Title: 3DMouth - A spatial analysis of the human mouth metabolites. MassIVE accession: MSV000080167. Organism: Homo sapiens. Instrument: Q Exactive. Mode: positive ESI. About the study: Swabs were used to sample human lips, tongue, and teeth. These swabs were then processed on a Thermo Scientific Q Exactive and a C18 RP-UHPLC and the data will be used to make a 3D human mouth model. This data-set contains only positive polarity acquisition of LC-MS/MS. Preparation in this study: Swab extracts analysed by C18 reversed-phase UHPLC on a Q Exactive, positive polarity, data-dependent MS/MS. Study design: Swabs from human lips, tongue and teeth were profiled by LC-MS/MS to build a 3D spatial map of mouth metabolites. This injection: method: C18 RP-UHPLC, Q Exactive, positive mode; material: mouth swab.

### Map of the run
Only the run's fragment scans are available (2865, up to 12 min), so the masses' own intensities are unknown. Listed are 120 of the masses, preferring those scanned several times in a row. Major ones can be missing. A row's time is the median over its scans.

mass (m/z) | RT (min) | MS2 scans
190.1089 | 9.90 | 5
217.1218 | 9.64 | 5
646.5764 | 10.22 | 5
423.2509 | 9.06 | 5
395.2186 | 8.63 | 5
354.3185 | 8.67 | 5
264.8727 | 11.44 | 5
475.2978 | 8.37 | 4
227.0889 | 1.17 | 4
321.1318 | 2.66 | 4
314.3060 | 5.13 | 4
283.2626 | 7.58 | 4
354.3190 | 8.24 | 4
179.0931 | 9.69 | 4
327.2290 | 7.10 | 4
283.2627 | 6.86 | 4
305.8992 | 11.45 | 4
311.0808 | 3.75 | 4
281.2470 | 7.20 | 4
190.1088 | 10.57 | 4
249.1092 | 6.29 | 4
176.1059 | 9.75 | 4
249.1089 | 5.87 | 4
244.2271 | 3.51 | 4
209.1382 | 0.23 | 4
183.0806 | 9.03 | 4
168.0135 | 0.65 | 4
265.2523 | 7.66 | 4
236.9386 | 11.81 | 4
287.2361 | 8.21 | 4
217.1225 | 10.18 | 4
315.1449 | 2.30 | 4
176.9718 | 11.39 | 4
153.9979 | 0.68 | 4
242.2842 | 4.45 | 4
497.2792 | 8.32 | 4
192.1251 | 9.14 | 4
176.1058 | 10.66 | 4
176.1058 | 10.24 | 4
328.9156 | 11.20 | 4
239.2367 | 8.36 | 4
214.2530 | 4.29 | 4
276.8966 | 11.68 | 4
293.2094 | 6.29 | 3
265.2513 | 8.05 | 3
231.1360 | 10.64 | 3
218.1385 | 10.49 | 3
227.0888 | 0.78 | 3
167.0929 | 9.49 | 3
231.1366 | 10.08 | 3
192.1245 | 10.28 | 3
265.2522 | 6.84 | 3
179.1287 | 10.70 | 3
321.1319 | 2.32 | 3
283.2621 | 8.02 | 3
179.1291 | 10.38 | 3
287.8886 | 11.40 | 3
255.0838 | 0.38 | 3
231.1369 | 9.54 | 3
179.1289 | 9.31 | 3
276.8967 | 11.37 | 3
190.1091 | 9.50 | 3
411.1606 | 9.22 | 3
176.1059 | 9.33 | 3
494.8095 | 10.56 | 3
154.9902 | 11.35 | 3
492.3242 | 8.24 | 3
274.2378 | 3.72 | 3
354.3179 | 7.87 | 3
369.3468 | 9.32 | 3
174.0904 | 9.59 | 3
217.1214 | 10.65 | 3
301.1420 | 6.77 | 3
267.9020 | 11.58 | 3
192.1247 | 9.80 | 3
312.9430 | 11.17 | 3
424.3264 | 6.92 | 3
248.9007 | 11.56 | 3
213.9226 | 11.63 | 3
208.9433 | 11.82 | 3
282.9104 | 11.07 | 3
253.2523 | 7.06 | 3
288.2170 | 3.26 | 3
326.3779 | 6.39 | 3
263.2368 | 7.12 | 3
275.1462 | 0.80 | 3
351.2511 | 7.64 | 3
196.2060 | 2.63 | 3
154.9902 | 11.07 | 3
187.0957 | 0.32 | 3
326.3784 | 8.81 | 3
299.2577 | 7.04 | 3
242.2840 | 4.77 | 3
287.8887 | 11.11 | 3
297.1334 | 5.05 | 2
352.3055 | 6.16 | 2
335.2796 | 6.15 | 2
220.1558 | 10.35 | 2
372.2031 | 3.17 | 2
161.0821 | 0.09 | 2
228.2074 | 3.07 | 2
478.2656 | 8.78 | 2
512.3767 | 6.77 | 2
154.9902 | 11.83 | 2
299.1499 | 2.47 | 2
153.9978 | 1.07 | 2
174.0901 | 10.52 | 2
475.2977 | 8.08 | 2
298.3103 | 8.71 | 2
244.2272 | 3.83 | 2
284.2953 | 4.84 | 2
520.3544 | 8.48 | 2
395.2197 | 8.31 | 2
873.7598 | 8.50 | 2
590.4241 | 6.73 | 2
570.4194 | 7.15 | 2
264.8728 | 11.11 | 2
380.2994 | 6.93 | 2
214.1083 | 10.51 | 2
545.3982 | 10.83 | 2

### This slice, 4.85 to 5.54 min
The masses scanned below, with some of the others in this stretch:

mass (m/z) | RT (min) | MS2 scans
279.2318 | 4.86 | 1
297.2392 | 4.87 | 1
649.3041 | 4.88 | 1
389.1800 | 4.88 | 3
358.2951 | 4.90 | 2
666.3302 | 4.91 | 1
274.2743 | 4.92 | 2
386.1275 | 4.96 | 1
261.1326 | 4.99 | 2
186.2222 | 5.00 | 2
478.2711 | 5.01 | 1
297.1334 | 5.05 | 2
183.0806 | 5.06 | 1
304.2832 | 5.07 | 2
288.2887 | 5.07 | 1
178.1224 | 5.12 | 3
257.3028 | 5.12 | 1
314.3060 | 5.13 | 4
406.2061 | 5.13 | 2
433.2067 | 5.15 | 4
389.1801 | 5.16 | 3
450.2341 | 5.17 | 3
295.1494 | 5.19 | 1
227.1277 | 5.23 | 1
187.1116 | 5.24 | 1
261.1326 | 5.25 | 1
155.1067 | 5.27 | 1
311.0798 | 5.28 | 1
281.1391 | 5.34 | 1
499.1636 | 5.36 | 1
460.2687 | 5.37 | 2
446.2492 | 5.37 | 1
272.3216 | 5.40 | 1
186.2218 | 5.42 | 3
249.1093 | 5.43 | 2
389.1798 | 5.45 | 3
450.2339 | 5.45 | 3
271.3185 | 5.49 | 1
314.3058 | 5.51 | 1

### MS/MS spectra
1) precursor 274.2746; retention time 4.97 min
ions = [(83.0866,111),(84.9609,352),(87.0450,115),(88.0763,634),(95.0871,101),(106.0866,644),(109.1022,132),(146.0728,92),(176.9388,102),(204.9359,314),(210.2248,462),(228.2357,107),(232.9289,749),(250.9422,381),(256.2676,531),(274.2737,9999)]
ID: Ion formula C16H36NO2+; adduct and structure open. A better scan would help confirm this.

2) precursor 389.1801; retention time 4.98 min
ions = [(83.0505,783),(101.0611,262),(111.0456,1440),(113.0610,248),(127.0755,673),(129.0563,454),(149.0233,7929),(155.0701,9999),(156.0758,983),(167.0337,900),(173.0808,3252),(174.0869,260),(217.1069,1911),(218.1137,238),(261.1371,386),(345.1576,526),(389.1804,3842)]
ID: [M+H]+ of C18H28O9; best candidate, uncertain: 1,4,7,14,17-pentaoxacyclotricosane-8,13,18,23-tetrone, O=C1CCCCC(=O)OCCOC(=O)CCCCC(=O)OCCOCCO1.
Annotated peaks: 389.1804 precursor; 345.1576 C16H25O8+ (loss of C2H4O); 217.1069 C10H17O5+; 173.0808 C8H13O4+; 167.0337 C8H7O4+; 155.0701 C8H11O3+; 149.0233 C8H5O3+; 129.0563 C6H9O3+; 127.0755 C7H11O2+; 111.0456 C6H7O2+; 83.0505 C5H7O+
Candidates for C18H28O9 [M+H]+, with the chance of each: 0.65 1,4,7,14,17-pentaoxacyclotricosane-8,13,18,23-tetrone, O=C1CCCCC(=O)OCCOC(=O)CCCCC(=O)OCCOCCO1; 0.35 other

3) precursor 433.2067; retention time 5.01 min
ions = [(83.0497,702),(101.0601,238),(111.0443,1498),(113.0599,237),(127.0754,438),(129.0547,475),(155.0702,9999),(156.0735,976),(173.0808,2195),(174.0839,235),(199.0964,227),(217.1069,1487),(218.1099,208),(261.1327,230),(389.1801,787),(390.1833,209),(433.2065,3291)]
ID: [M+H]+ of C20H32O10; best candidate, uncertain: 1,4,7,14,17,20-hexaoxacyclohexacosane-8,13,21,26-tetrone, O=C1CCCCC(=O)OCCOCCOC(=O)CCCCC(=O)OCCOCCO1. Likely class: Carboxylic acids and derivatives.
Annotated peaks: 433.2065 precursor; 389.1801 C18H29O9+ (loss of C2H4O); 217.1069 C10H17O5+; 173.0808 C8H13O4+; 155.0702 C8H11O3+; 129.0547 C6H9O3+; 127.0754 C7H11O2+; 111.0443 C6H7O2+; 83.0497 C5H7O+
Candidates for C20H32O10 [M+H]+, with the chance of each: 0.67 1,4,7,14,17,20-hexaoxacyclohexacosane-8,13,21,26-tetrone, O=C1CCCCC(=O)OCCOCCOC(=O)CCCCC(=O)OCCOCCO1; 0.33 other

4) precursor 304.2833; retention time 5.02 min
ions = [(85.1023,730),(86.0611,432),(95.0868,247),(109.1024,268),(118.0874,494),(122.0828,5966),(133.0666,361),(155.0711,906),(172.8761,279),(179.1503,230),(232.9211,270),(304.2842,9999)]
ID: Tentatively N,N-bis(2-hydroxyethyl)tridecan-1-amine oxide, CCCCCCCCCCCCC[N+]([O-])(CCO)CCO or a related isomer (C17H37NO3, [M+H]+). Likely class: Organonitrogen compounds. A better scan would help confirm this.
Annotated peaks: 304.2842 precursor; 122.0828 C4H12NO3+; 118.0874 C5H12NO2+; 109.1024 C8H13+; 95.0868 C7H11+; 86.0611 C4H8NO+; 85.1023 C6H13+

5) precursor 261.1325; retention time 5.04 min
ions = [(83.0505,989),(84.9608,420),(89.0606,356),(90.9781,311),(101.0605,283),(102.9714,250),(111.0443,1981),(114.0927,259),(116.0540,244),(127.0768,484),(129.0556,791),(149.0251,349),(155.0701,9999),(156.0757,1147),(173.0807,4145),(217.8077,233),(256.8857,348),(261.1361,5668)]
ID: Reads as magnesium adduct ion (MgC12H19N3O2+).

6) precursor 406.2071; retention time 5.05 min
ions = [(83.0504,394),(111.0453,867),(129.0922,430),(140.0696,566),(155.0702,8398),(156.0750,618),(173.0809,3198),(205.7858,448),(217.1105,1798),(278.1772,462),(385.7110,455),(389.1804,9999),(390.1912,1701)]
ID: Tentatively 1,4,7,14,17-pentaoxacyclotricosane-8,13,18,23-tetrone, O=C1CCCCC(=O)OCCOC(=O)CCCCC(=O)OCCOCCO1 or a related isomer (C18H28O9, [M+NH4]+). Likely class: Carboxylic acids and derivatives.
Annotated peaks: 389.1804 C18H29O9+ (loss of NH3); 278.1772 C16H24NO3+; 173.0809 C8H13O4+; 155.0702 C8H11O3+; 129.0922 C7H13O2+; 111.0453 C6H7O2+
Candidates for C18H28O9 [M+NH4]+, with the chance of each: 0.38 1,4,7,14,17-pentaoxacyclotricosane-8,13,18,23-tetrone, O=C1CCCCC(=O)OCCOC(=O)CCCCC(=O)OCCOCCO1; 0.62 other

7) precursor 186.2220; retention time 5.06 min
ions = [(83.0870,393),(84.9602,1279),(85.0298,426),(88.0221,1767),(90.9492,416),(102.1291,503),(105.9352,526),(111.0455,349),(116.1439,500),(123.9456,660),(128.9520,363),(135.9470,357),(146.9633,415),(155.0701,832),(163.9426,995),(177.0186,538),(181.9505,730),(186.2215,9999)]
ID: Tentative composition C12H28N+. May be an in-source fragment.

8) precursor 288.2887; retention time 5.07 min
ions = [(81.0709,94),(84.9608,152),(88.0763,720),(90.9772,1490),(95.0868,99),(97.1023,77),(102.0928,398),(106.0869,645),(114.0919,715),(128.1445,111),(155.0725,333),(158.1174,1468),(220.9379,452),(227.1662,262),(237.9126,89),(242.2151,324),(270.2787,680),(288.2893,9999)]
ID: Tentative composition C17H38NO2+. A better scan would help confirm this.

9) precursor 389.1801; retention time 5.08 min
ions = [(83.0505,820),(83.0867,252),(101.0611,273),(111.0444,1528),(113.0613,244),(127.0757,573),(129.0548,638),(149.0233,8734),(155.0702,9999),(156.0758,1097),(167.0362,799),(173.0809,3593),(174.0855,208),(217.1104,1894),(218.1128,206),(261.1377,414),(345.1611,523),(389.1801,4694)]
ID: [M+H]+ of C18H28O9; best candidate, uncertain: 1,4,7,14,17-pentaoxacyclotricosane-8,13,18,23-tetrone, O=C1CCCCC(=O)OCCOC(=O)CCCCC(=O)OCCOCCO1.
Annotated peaks: 389.1801 precursor; 173.0809 C8H13O4+; 167.0362 C8H7O4+; 155.0702 C8H11O3+; 149.0233 C8H5O3+; 129.0548 C6H9O3+; 127.0757 C7H11O2+; 111.0444 C6H7O2+; 83.0505 C5H7O+
Candidates for C18H28O9 [M+H]+, with the chance of each: 0.65 1,4,7,14,17-pentaoxacyclotricosane-8,13,18,23-tetrone, O=C1CCCCC(=O)OCCOC(=O)CCCCC(=O)OCCOCCO1; 0.35 other

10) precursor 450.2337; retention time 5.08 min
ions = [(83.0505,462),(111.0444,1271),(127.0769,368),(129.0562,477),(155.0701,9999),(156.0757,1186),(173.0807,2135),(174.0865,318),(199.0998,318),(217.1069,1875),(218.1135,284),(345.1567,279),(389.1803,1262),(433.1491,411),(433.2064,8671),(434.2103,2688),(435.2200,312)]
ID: Likely 1,4,7,14,17,20-hexaoxacyclohexacosane-8,13,21,26-tetrone, O=C1CCCCC(=O)OCCOCCOC(=O)CCCCC(=O)OCCOCCO1 (C20H32O10, [M+NH4]+). Likely class: Carboxylic acids and derivatives.
Annotated peaks: 433.2064 C20H33O10+ (loss of NH3); 389.1803 C18H29O9+ (loss of C2H7NO); 217.1069 C10H17O5+; 173.0807 C8H13O4+; 155.0701 C8H11O3+; 129.0562 C6H9O3+; 111.0444 C6H7O2+; 83.0505 C5H7O+
Candidates for C20H32O10 [M+NH4]+, with the chance of each: 0.74 1,4,7,14,17,20-hexaoxacyclohexacosane-8,13,21,26-tetrone, O=C1CCCCC(=O)OCCOCCOC(=O)CCCCC(=O)OCCOCCO1; 0.26 other

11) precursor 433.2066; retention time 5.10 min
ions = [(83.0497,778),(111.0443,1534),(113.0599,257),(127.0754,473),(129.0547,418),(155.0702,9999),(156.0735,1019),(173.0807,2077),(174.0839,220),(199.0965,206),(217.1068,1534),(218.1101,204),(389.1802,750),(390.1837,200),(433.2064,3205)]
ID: [M+H]+ of C20H32O10; best candidate, uncertain: 1,4,7,14,17,20-hexaoxacyclohexacosane-8,13,21,26-tetrone, O=C1CCCCC(=O)OCCOCCOC(=O)CCCCC(=O)OCCOCCO1. Likely class: Carboxylic acids and derivatives.
Annotated peaks: 433.2064 precursor; 389.1802 C18H29O9+ (loss of C2H4O); 217.1068 C10H17O5+; 173.0807 C8H13O4+; 155.0702 C8H11O3+; 129.0547 C6H9O3+; 127.0754 C7H11O2+; 111.0443 C6H7O2+; 83.0497 C5H7O+
Candidates for C20H32O10 [M+H]+, with the chance of each: 0.67 1,4,7,14,17,20-hexaoxacyclohexacosane-8,13,21,26-tetrone, O=C1CCCCC(=O)OCCOCCOC(=O)CCCCC(=O)OCCOCCO1; 0.33 other

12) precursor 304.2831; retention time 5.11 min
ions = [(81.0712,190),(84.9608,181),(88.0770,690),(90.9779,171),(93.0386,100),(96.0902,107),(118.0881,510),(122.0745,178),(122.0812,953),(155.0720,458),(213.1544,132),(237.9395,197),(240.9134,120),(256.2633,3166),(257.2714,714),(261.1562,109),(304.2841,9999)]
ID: Tentatively N,N-bis(2-hydroxyethyl)tridecan-1-amine oxide, CCCCCCCCCCCCC[N+]([O-])(CCO)CCO or a related isomer (C17H37NO3, [M+H]+). Likely class: Organonitrogen compounds.
Annotated peaks: 304.2841 precursor; 256.2633 C16H34NO+ (loss of CH4O2); 122.0812 C4H12NO3+; 118.0881 C5H12NO2+; 88.0770 C4H10NO+; 81.0712 C6H9+

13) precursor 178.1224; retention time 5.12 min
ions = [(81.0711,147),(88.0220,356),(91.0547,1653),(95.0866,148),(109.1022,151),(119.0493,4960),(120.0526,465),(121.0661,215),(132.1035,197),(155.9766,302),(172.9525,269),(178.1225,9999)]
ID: Ion formula C11H16NO+; adduct and structure open. A better scan would help confirm this.
Annotated peaks: 178.1225 precursor; 121.0661 C8H9O+ (loss of C3H7N); 119.0493 C8H7O+ (loss of C3H9N); 91.0547 C7H7+ (loss of C4H9NO)

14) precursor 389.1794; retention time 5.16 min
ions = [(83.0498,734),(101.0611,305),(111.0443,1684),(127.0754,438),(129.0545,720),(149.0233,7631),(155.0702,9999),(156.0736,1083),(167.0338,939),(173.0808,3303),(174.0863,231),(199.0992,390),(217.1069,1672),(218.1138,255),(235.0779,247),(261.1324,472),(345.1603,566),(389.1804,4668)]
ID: [M+H]+ of C18H28O9; best candidate, uncertain: 1,4,7,14,17-pentaoxacyclotricosane-8,13,18,23-tetrone, O=C1CCCCC(=O)OCCOC(=O)CCCCC(=O)OCCOCCO1.
Annotated peaks: 389.1804 precursor; 261.1324 C12H21O6+; 217.1069 C10H17O5+; 173.0808 C8H13O4+; 167.0338 C8H7O4+; 155.0702 C8H11O3+; 149.0233 C8H5O3+; 129.0545 C6H9O3+; 127.0754 C7H11O2+; 111.0443 C6H7O2+; 83.0498 C5H7O+
Candidates for C18H28O9 [M+H]+, with the chance of each: 0.65 1,4,7,14,17-pentaoxacyclotricosane-8,13,18,23-tetrone, O=C1CCCCC(=O)OCCOC(=O)CCCCC(=O)OCCOCCO1; 0.35 other

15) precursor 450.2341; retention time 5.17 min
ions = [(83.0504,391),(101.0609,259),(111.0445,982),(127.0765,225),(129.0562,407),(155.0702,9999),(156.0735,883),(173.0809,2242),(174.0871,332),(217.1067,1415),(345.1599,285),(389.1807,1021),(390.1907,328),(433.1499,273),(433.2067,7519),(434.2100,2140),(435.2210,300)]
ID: Likely 1,4,7,14,17,20-hexaoxacyclohexacosane-8,13,21,26-tetrone, O=C1CCCCC(=O)OCCOCCOC(=O)CCCCC(=O)OCCOCCO1 (C20H32O10, [M+NH4]+). Likely class: Carboxylic acids and derivatives.
Annotated peaks: 433.2067 C20H33O10+ (loss of NH3); 389.1807 C18H29O9+ (loss of C2H7NO); 217.1067 C10H17O5+; 173.0809 C8H13O4+; 155.0702 C8H11O3+; 129.0562 C6H9O3+; 111.0445 C6H7O2+
Candidates for C20H32O10 [M+NH4]+, with the chance of each: 0.74 1,4,7,14,17,20-hexaoxacyclohexacosane-8,13,21,26-tetrone, O=C1CCCCC(=O)OCCOCCOC(=O)CCCCC(=O)OCCOCCO1; 0.26 other

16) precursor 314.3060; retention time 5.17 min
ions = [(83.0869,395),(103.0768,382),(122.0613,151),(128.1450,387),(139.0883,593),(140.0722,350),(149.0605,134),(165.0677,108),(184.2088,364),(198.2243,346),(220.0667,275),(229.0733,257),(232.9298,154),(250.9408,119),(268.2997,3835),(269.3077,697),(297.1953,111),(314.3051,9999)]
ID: C19H40NO2+; most likely C19H39NO2 as [M+H]+. No structure assigned. A better scan would help confirm this.
Annotated peaks: 314.3051 precursor; 268.2997 C18H38N+ (loss of CH2O2); 198.2243 C13H28N+; 184.2088 C12H26N+; 128.1450 C8H18N+; 103.0768 C5H11O2+; 83.0869 C6H11+
Candidates for C19H39NO2 [M+H]+, with the chance of each: 0.11 CCCCCCCCCCCC(NCCCCCC)C(=O)O (in silico); 0.89 other

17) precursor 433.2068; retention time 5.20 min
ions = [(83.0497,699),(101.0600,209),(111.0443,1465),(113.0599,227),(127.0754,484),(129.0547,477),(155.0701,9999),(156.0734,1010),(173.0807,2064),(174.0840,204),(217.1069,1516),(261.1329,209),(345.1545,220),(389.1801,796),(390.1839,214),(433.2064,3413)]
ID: [M+H]+ of C20H32O10; best candidate, uncertain: 1,4,7,14,17,20-hexaoxacyclohexacosane-8,13,21,26-tetrone, O=C1CCCCC(=O)OCCOCCOC(=O)CCCCC(=O)OCCOCCO1. Likely class: Carboxylic acids and derivatives.
Annotated peaks: 433.2064 precursor; 389.1801 C18H29O9+ (loss of C2H4O); 217.1069 C10H17O5+; 173.0807 C8H13O4+; 155.0701 C8H11O3+; 129.0547 C6H9O3+; 127.0754 C7H11O2+; 111.0443 C6H7O2+; 83.0497 C5H7O+
Candidates for C20H32O10 [M+H]+, with the chance of each: 0.67 1,4,7,14,17,20-hexaoxacyclohexacosane-8,13,21,26-tetrone, O=C1CCCCC(=O)OCCOCCOC(=O)CCCCC(=O)OCCOCCO1; 0.33 other

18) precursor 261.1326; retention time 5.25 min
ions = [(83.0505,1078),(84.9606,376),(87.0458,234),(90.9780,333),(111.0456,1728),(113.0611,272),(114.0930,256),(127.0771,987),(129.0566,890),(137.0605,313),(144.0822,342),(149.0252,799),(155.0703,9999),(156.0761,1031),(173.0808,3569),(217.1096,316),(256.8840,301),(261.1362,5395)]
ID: Reads as magnesium adduct ion (MgC12H19N3O2+).

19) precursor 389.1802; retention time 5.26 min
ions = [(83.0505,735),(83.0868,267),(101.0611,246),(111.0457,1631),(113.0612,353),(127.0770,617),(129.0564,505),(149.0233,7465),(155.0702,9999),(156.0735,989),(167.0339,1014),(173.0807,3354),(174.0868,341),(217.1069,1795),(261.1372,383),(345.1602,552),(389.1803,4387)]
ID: [M+H]+ of C18H28O9; best candidate, uncertain: 1,4,7,14,17-pentaoxacyclotricosane-8,13,18,23-tetrone, O=C1CCCCC(=O)OCCOC(=O)CCCCC(=O)OCCOCCO1.
Annotated peaks: 389.1803 precursor; 217.1069 C10H17O5+; 173.0807 C8H13O4+; 167.0339 C8H7O4+; 155.0702 C8H11O3+; 149.0233 C8H5O3+; 129.0564 C6H9O3+; 127.0770 C7H11O2+; 111.0457 C6H7O2+; 83.0505 C5H7O+
Candidates for C18H28O9 [M+H]+, with the chance of each: 0.65 1,4,7,14,17-pentaoxacyclotricosane-8,13,18,23-tetrone, O=C1CCCCC(=O)OCCOC(=O)CCCCC(=O)OCCOCCO1; 0.35 other

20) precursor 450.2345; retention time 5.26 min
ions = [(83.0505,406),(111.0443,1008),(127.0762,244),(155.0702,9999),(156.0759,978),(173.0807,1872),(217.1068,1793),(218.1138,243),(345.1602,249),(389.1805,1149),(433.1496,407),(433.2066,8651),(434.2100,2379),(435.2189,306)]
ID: Likely 1,4,7,14,17,20-hexaoxacyclohexacosane-8,13,21,26-tetrone, O=C1CCCCC(=O)OCCOCCOC(=O)CCCCC(=O)OCCOCCO1 (C20H32O10, [M+NH4]+). Likely class: Carboxylic acids and derivatives.
Annotated peaks: 433.2066 C20H33O10+ (loss of NH3); 389.1805 C18H29O9+ (loss of C2H7NO); 217.1068 C10H17O5+; 173.0807 C8H13O4+; 155.0702 C8H11O3+; 111.0443 C6H7O2+; 83.0505 C5H7O+
Candidates for C20H32O10 [M+NH4]+, with the chance of each: 0.74 1,4,7,14,17,20-hexaoxacyclohexacosane-8,13,21,26-tetrone, O=C1CCCCC(=O)OCCOCCOC(=O)CCCCC(=O)OCCOCCO1; 0.26 other

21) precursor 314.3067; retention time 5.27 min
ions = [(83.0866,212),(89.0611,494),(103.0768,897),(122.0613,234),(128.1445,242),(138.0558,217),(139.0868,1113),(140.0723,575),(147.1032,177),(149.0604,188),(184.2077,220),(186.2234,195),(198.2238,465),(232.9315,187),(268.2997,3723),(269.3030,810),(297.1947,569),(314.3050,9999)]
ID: C19H40NO2+; most likely C19H39NO2 as [M+H]+. No structure assigned. Likely class: Carboxylic acids and derivatives. A better scan would help confirm this.
Annotated peaks: 314.3050 precursor; 268.2997 C18H38N+ (loss of CH2O2); 198.2238 C13H28N+; 186.2234 C12H28N+; 184.2077 C12H26N+; 128.1445 C8H18N+; 103.0768 C5H11O2+; 83.0866 C6H11+
Candidates for C19H39NO2 [M+H]+, with the chance of each: 0.11 CCCCCCCCCCCC(NCCCCCC)C(=O)O (in silico); 0.89 other

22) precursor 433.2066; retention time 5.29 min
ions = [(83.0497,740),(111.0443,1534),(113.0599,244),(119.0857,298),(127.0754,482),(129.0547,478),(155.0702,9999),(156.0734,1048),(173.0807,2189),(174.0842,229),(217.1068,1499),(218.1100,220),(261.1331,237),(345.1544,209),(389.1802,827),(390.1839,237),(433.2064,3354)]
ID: [M+H]+ of C20H32O10; best candidate, uncertain: 1,4,7,14,17,20-hexaoxacyclohexacosane-8,13,21,26-tetrone, O=C1CCCCC(=O)OCCOCCOC(=O)CCCCC(=O)OCCOCCO1. Likely class: Carboxylic acids and derivatives.
Annotated peaks: 433.2064 precursor; 389.1802 C18H29O9+ (loss of C2H4O); 217.1068 C10H17O5+; 173.0807 C8H13O4+; 155.0702 C8H11O3+; 129.0547 C6H9O3+; 127.0754 C7H11O2+; 111.0443 C6H7O2+; 83.0497 C5H7O+
Candidates for C20H32O10 [M+H]+, with the chance of each: 0.67 1,4,7,14,17,20-hexaoxacyclohexacosane-8,13,21,26-tetrone, O=C1CCCCC(=O)OCCOCCOC(=O)CCCCC(=O)OCCOCCO1; 0.33 other

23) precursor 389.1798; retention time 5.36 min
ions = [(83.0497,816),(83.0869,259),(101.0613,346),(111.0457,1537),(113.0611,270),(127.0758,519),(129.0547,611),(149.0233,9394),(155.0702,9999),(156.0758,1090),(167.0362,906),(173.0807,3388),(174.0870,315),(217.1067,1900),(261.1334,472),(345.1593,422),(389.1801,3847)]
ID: [M+H]+ of C18H28O9; best candidate, uncertain: 1,4,7,14,17-pentaoxacyclotricosane-8,13,18,23-tetrone, O=C1CCCCC(=O)OCCOC(=O)CCCCC(=O)OCCOCCO1.
Annotated peaks: 389.1801 precursor; 345.1593 C16H25O8+ (loss of C2H4O); 261.1334 C12H21O6+; 217.1067 C10H17O5+; 173.0807 C8H13O4+; 167.0362 C8H7O4+; 155.0702 C8H11O3+; 149.0233 C8H5O3+; 129.0547 C6H9O3+; 127.0758 C7H11O2+; 111.0457 C6H7O2+; 83.0497 C5H7O+
Candidates for C18H28O9 [M+H]+, with the chance of each: 0.65 1,4,7,14,17-pentaoxacyclotricosane-8,13,18,23-tetrone, O=C1CCCCC(=O)OCCOC(=O)CCCCC(=O)OCCOCCO1; 0.35 other

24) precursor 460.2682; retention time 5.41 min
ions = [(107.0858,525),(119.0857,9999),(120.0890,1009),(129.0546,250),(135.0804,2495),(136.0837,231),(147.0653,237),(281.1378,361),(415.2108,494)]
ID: Tentative composition C26H38NO6+. A better scan would help confirm this.
Annotated peaks: 415.2108 C24H31O6+ (loss of C2H7N); 135.0804 C9H11O+; 119.0857 C9H11+; 107.0858 C8H11+

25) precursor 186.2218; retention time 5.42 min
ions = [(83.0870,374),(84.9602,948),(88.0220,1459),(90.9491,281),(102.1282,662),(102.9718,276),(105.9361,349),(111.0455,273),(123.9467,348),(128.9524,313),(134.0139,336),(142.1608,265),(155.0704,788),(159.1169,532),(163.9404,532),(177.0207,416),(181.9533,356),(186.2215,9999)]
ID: Ion formula C12H28N+; adduct and structure open. May be an in-source fragment.

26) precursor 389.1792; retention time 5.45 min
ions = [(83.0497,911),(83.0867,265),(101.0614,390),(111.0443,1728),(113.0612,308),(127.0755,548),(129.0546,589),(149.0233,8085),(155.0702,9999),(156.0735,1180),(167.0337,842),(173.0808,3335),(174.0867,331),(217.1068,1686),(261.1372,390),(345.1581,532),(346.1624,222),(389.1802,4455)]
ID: [M+H]+ of C18H28O9; best candidate, uncertain: 1,4,7,14,17-pentaoxacyclotricosane-8,13,18,23-tetrone, O=C1CCCCC(=O)OCCOC(=O)CCCCC(=O)OCCOCCO1.
Annotated peaks: 389.1802 precursor; 345.1581 C16H25O8+ (loss of C2H4O); 217.1068 C10H17O5+; 173.0808 C8H13O4+; 167.0337 C8H7O4+; 155.0702 C8H11O3+; 149.0233 C8H5O3+; 129.0546 C6H9O3+; 127.0755 C7H11O2+; 111.0443 C6H7O2+; 83.0497 C5H7O+
Candidates for C18H28O9 [M+H]+, with the chance of each: 0.65 1,4,7,14,17-pentaoxacyclotricosane-8,13,18,23-tetrone, O=C1CCCCC(=O)OCCOC(=O)CCCCC(=O)OCCOCCO1; 0.35 other

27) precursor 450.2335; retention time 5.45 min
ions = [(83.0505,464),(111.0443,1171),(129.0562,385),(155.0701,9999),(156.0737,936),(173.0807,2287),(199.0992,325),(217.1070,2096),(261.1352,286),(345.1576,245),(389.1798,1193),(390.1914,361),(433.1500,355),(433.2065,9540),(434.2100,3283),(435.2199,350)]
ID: Likely 1,4,7,14,17,20-hexaoxacyclohexacosane-8,13,21,26-tetrone, O=C1CCCCC(=O)OCCOCCOC(=O)CCCCC(=O)OCCOCCO1 (C20H32O10, [M+NH4]+). Likely class: Carboxylic acids and derivatives.
Annotated peaks: 433.2065 C20H33O10+ (loss of NH3); 389.1798 C18H29O9+ (loss of C2H7NO); 217.1070 C10H17O5+; 173.0807 C8H13O4+; 155.0701 C8H11O3+; 111.0443 C6H7O2+; 83.0505 C5H7O+
Candidates for C20H32O10 [M+NH4]+, with the chance of each: 0.74 1,4,7,14,17,20-hexaoxacyclohexacosane-8,13,21,26-tetrone, O=C1CCCCC(=O)OCCOCCOC(=O)CCCCC(=O)OCCOCCO1; 0.26 other

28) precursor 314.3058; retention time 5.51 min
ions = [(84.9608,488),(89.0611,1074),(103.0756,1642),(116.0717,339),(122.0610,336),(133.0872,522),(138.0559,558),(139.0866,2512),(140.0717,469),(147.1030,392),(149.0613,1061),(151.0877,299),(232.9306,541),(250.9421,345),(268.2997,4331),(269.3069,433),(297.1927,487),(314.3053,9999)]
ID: C19H40NO2+; most likely C19H39NO2 as [M+H]+. No structure assigned. Likely class: Carboxylic acids and derivatives.
Annotated peaks: 314.3053 precursor; 268.2997 C18H38N+ (loss of CH2O2); 116.0717 C5H10NO2+; 103.0756 C5H11O2+
Candidates for C19H39NO2 [M+H]+, with the chance of each: 0.15 CCCCCCCCCCCC(NCCCCCC)C(=O)O (in silico); 0.85 other

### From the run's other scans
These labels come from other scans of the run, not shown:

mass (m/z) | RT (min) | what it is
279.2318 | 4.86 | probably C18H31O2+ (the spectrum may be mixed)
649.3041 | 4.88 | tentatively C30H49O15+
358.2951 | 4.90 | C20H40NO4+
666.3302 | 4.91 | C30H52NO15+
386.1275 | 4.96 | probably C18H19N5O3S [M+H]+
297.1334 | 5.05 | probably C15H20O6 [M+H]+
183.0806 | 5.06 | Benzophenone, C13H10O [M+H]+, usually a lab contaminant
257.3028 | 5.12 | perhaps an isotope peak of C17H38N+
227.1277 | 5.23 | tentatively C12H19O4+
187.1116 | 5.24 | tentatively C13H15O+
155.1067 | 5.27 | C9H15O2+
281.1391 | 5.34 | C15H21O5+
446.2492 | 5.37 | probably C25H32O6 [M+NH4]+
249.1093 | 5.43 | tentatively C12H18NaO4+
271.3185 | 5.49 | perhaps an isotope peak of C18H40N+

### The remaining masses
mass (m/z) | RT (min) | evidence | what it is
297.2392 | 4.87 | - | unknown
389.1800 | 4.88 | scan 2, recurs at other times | tentatively 1,4,7,14,17-pentaoxacyclotricosane-8,13,18,23-tetrone, C18H28O9 [M+H]+, usually a lab contaminant (perhaps background, or a peak's tail)
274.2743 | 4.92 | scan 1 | probably C16H36NO2+
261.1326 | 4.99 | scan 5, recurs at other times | probably a magnesium adduct ion (perhaps background, or a peak's tail)
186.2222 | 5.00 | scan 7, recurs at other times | tentatively C12H28N+ (perhaps background, or a peak's tail)
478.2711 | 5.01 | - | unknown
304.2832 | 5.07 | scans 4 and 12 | tentatively N,N-bis(2-hydroxyethyl)tridecan-1-amine oxide or an isomer, C17H37NO3 [M+H]+, usually a lab contaminant
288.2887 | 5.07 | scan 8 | tentatively C17H38NO2+
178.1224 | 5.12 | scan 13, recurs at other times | probably C11H16NO+ (perhaps background, or a peak's tail)
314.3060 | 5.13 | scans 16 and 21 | probably C19H39NO2 [M+H]+
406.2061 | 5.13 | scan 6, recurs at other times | tentatively 1,4,7,14,17-pentaoxacyclotricosane-8,13,18,23-tetrone or an isomer, C18H28O9 [M+NH4]+, usually a lab contaminant (perhaps background, or a peak's tail)
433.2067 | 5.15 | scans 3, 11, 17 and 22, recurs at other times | tentatively 1,4,7,14,17,20-hexaoxacyclohexacosane-8,13,21,26-tetrone, C20H32O10 [M+H]+, usually a lab contaminant (perhaps background, or a peak's tail)
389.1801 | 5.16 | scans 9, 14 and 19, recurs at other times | tentatively 1,4,7,14,17-pentaoxacyclotricosane-8,13,18,23-tetrone, C18H28O9 [M+H]+, usually a lab contaminant (perhaps background, or a peak's tail)
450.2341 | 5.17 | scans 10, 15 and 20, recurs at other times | likely 1,4,7,14,17,20-hexaoxacyclohexacosane-8,13,21,26-tetrone, C20H32O10 [M+NH4]+, usually a lab contaminant (perhaps background, or a peak's tail)
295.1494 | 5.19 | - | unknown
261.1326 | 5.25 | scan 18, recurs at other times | probably a magnesium adduct ion (perhaps background, or a peak's tail)
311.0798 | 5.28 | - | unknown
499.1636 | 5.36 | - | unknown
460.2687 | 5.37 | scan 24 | tentatively C26H38NO6+
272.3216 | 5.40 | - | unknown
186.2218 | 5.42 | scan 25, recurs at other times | probably C12H28N+ (perhaps background, or a peak's tail)
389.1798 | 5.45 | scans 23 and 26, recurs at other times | tentatively 1,4,7,14,17-pentaoxacyclotricosane-8,13,18,23-tetrone, C18H28O9 [M+H]+, usually a lab contaminant (perhaps background, or a peak's tail)
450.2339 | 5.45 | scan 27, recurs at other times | likely 1,4,7,14,17,20-hexaoxacyclohexacosane-8,13,21,26-tetrone, C20H32O10 [M+NH4]+, usually a lab contaminant (perhaps background, or a peak's tail)
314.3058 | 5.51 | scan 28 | probably C19H39NO2 [M+H]+